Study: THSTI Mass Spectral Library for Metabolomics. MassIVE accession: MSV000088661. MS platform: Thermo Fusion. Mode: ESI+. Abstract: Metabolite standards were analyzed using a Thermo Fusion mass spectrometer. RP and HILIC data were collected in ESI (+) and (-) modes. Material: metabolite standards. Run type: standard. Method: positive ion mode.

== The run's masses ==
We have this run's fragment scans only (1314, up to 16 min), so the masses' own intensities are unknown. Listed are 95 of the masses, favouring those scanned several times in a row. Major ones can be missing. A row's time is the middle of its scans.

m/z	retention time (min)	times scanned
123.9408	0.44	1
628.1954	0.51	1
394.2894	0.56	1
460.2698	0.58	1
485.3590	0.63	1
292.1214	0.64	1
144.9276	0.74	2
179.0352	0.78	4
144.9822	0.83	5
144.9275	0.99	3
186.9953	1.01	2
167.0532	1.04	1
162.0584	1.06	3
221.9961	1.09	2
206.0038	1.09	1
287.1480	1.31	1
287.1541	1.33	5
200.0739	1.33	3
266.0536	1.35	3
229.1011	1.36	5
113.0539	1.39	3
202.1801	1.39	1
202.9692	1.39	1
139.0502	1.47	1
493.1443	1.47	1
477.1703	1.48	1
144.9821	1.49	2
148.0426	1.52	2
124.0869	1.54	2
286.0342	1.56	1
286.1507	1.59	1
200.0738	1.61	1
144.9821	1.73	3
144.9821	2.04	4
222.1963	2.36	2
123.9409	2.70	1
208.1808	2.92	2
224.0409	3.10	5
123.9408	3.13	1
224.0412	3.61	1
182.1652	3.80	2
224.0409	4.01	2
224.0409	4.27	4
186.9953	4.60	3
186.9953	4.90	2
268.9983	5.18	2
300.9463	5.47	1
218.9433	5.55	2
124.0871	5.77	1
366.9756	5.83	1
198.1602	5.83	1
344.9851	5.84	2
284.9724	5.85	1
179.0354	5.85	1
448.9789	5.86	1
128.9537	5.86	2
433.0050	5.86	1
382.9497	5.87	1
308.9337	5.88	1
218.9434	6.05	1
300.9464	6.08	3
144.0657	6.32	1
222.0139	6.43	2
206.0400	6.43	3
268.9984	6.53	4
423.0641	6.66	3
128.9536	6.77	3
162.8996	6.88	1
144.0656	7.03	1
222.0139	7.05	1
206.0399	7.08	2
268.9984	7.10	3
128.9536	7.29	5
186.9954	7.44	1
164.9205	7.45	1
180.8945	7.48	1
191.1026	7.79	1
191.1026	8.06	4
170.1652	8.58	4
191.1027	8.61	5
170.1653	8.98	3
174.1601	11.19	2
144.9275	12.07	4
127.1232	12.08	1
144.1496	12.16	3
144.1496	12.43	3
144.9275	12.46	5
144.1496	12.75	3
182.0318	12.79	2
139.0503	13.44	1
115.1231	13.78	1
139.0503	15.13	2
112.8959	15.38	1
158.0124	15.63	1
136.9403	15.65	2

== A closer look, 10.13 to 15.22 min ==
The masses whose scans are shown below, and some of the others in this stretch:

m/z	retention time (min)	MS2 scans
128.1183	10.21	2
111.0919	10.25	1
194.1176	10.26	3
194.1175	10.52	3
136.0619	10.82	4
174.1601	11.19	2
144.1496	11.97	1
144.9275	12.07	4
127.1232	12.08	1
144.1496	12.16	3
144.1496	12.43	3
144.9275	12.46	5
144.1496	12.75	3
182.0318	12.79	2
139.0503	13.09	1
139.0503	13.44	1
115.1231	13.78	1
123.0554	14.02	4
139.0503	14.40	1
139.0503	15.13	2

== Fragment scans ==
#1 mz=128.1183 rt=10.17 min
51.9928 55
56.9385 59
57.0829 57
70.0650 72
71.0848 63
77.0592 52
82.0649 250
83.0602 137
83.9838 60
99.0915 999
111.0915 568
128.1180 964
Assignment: Likely formula C6H13N3 ([M+H]+, ion C6H14N3+).
Structure candidates for C6H13N3 [M+H]+, most likely first:
- 0.31 2-(1,4,5,6-tetrahydropyrimidin-2-yl)ethanamine, NCCC1=NCCCN1
- 0.69 none of these
Peaks:
- m/z 70.0650 C4H8N+ (C2H6N2 lost)
- m/z 71.0848 C5H11+ (CH3N3 lost)
- m/z 82.0649 C5H8N+ (CH6N2 lost)
- m/z 83.0602 C4H7N2+ (C2H7N lost)
- m/z 99.0915 C5H11N2+ (CH3N lost)
- m/z 111.0915 C6H11N2+ (NH3 lost)
- m/z 128.1180 precursor

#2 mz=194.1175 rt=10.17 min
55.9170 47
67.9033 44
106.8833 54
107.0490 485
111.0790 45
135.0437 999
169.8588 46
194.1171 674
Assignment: Ion formula C11H16NO2+; adduct and structure open.
Peaks:
- m/z 107.0490 C7H7O+ (C4H9NO lost)
- m/z 135.0437 C8H7O2+ (C3H9N lost)
- m/z 194.1171 precursor

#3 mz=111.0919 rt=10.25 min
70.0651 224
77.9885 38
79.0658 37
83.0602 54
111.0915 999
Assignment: Ion formula C6H11N2+; adduct and structure open.
Peaks:
- m/z 70.0651 C4H8N+ (C2H3N lost)
- m/z 83.0602 C4H7N2+ (C2H4 lost)
- m/z 111.0915 precursor

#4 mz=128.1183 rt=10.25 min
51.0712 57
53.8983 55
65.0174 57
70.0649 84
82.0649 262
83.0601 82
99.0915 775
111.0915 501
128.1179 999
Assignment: Likely formula C6H13N3 ([M+H]+, ion C6H14N3+).
Structure candidates for C6H13N3 [M+H]+, most likely first:
- 0.31 2-(1,4,5,6-tetrahydropyrimidin-2-yl)ethanamine, NCCC1=NCCCN1
- 0.69 none of these
Peaks:
- m/z 70.0649 C4H8N+ (C2H6N2 lost)
- m/z 82.0649 C5H8N+ (CH6N2 lost)
- m/z 83.0601 C4H7N2+ (C2H7N lost)
- m/z 99.0915 C5H11N2+ (CH3N lost)
- m/z 111.0915 C6H11N2+ (NH3 lost)
- m/z 128.1179 precursor

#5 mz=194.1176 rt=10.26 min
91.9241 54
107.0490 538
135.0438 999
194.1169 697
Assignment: Ion formula C11H16NO2+; adduct and structure open.
Peaks:
- m/z 107.0490 C7H7O+ (C4H9NO lost)
- m/z 135.0438 C8H7O2+ (C3H9N lost)
- m/z 194.1169 precursor

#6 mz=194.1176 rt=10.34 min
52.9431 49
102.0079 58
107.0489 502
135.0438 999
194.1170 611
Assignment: Ion formula C11H16NO2+; adduct and structure open.
Peaks:
- m/z 107.0489 C7H7O+ (C4H9NO lost)
- m/z 135.0438 C8H7O2+ (C3H9N lost)
- m/z 194.1170 precursor

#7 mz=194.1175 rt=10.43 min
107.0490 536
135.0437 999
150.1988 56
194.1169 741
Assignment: Ion formula C11H16NO2+; adduct and structure open.
Peaks:
- m/z 107.0490 C7H7O+ (C4H9NO lost)
- m/z 135.0437 C8H7O2+ (C3H9N lost)
- m/z 194.1169 precursor

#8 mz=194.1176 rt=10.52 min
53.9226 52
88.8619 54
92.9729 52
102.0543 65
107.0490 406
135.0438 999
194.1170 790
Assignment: Ion formula C11H16NO2+; adduct and structure open.
Peaks:
- m/z 102.0543 C4H8NO2+ (C7H8 lost)
- m/z 107.0490 C7H7O+ (C4H9NO lost)
- m/z 135.0438 C8H7O2+ (C3H9N lost)
- m/z 194.1170 precursor

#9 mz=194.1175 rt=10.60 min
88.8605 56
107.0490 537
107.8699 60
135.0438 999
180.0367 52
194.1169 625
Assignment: Ion formula C11H16NO2+; adduct and structure open.
Peaks:
- m/z 107.0490 C7H7O+ (C4H9NO lost)
- m/z 135.0438 C8H7O2+ (C3H9N lost)
- m/z 194.1169 precursor

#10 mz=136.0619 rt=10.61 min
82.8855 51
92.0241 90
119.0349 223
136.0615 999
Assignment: Ion formula C5H6N5+; adduct and structure open.
Peaks:
- m/z 92.0241 C4H2N3+ (CH4N2 lost)
- m/z 119.0349 C5H3N4+ (NH3 lost)
- m/z 136.0615 precursor

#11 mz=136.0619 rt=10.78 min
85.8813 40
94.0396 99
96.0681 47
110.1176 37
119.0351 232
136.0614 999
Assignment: Ion formula C5H6N5+; adduct and structure open. Likely class: Imidazopyrimidines.
Peaks:
- m/z 94.0396 C4H4N3+ (CH2N2 lost)
- m/z 119.0351 C5H3N4+ (NH3 lost)
- m/z 136.0614 precursor

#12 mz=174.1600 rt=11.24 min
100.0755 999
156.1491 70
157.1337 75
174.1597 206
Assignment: Tentatively N-[3-(3-aminopropylamino)propyl]acetamide, CC(=O)NCCCNCCCN (C8H19N3O, [M+H]+). Likely class: Carboxylic acids and derivatives.
Structure candidates for C8H19N3O [M+H]+, most likely first:
- 0.65 N-[3-(3-aminopropylamino)propyl]acetamide, CC(=O)NCCCNCCCN
- 0.35 none of these
Peaks:
- m/z 100.0755 C5H10NO+ (C3H10N2 lost)
- m/z 156.1491 C8H18N3+ (H2O lost)
- m/z 157.1337 C8H17N2O+ (NH3 lost)
- m/z 174.1597 precursor

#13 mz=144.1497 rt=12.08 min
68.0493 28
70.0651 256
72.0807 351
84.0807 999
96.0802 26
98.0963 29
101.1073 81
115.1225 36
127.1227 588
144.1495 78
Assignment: Likely formula C7H17N3 ([M+H]+, ion C7H18N3+).
Peaks:
- m/z 70.0651 C4H8N+ (C3H10N2 lost)
- m/z 72.0807 C4H10N+ (C3H8N2 lost)
- m/z 84.0807 C5H10N+ (C2H8N2 lost)
- m/z 101.1073 C5H13N2+ (C2H5N lost)
- m/z 127.1227 C7H15N2+ (NH3 lost)
- m/z 144.1495 precursor

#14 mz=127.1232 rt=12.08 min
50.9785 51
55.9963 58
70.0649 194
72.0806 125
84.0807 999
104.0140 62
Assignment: Elutes with scan 13, and the two masses fit one molecule, C7H17N3, as [M+H]+ there and [M+H-NH3]+ here. That would make the ion C7H15N2+.
Structure candidates for C7H14N2 [M+H]+, most likely first:
- 0.10 1,5-diazabicyclo[3.2.2]nonane, C1CN2CCN(C1)CC2
- 0.90 none of these
Peaks:
- m/z 70.0649 C4H8N+ (C3H7N lost)
- m/z 72.0806 C4H10N+ (C3H5N lost)
- m/z 84.0807 C5H10N+ (C2H5N lost)

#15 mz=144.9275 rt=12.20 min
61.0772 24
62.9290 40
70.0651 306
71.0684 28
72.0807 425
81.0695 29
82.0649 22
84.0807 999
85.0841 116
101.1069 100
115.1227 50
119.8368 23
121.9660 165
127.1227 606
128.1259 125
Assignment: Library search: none. No formula scored well.

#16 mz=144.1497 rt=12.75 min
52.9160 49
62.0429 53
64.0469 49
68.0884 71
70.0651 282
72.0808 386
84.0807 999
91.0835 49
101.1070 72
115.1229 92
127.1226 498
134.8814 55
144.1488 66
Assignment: Likely formula C7H17N3 ([M+H]+, ion C7H18N3+).
Peaks:
- m/z 70.0651 C4H8N+ (C3H10N2 lost)
- m/z 72.0808 C4H10N+ (C3H8N2 lost)
- m/z 84.0807 C5H10N+ (C2H8N2 lost)
- m/z 101.1070 C5H13N2+ (C2H5N lost)
- m/z 115.1229 C6H15N2+ (CH3N lost)
- m/z 127.1226 C7H15N2+ (NH3 lost)
- m/z 144.1488 precursor

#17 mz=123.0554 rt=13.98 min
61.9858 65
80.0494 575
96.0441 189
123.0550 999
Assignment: Likely formula C6H6N2O ([M+H]+, ion C6H7N2O+).
Structure candidates for C6H6N2O [M+H]+, most likely first:
- 0.32 Nicotinamide, NC(=O)c1cccnc1
- 0.15 Isonicotinamide, NC(=O)c1ccncc1
- 0.53 none of these
Peaks:
- m/z 80.0494 C5H6N+ (HNCO lost)
- m/z 96.0441 C5H6NO+ (HCN lost)
- m/z 123.0550 precursor

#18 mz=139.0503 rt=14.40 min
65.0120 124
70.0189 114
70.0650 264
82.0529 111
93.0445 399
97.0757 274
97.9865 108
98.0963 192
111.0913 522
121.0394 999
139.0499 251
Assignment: Likely formula C6H6N2O2 ([M+H]+, ion C6H7N2O2+).

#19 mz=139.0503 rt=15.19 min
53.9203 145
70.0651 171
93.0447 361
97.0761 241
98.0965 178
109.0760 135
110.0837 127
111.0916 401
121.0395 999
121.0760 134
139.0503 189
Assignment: Likely formula C6H6N2O2 ([M+H]+, ion C6H7N2O2+).

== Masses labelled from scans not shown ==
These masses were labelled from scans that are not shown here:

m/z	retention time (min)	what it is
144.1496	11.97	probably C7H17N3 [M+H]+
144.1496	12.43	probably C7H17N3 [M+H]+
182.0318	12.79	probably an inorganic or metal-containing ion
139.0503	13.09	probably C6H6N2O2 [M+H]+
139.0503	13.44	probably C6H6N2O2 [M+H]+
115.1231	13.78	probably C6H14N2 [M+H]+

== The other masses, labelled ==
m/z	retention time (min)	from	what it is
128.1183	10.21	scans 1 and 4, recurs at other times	probably C6H13N3 [M+H]+ (perhaps background, or a peak's tail)
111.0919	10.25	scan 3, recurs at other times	C6H11N2+ (perhaps background, or a peak's tail)
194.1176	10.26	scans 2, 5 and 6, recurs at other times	C11H16NO2+ (perhaps background, or a peak's tail)
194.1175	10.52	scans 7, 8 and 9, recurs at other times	C11H16NO2+ (perhaps background, or a peak's tail)
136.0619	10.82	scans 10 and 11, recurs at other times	C5H6N5+ (perhaps background, or a peak's tail)
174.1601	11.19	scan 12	tentatively N-[3-(3-aminopropylamino)propyl]acetamide, C8H19N3O [M+H]+
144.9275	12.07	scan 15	not assigned
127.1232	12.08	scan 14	probably C7H14N2 [M+H]+
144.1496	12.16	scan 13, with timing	probably [M+NH4]+ of the molecule that gives 127.1232 (C7H14N2)
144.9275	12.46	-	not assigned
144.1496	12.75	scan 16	probably C7H17N3 [M+H]+
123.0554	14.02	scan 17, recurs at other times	probably C6H6N2O [M+H]+ (perhaps background, or a peak's tail)
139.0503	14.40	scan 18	probably C6H6N2O2 [M+H]+
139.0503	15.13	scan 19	probably C6H6N2O2 [M+H]+

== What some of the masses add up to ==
- At 12.08 min, 2 masses probably come from one molecule, C7H14N2: 127.1232 [M+H]+ and 144.1496 [M+NH4]+.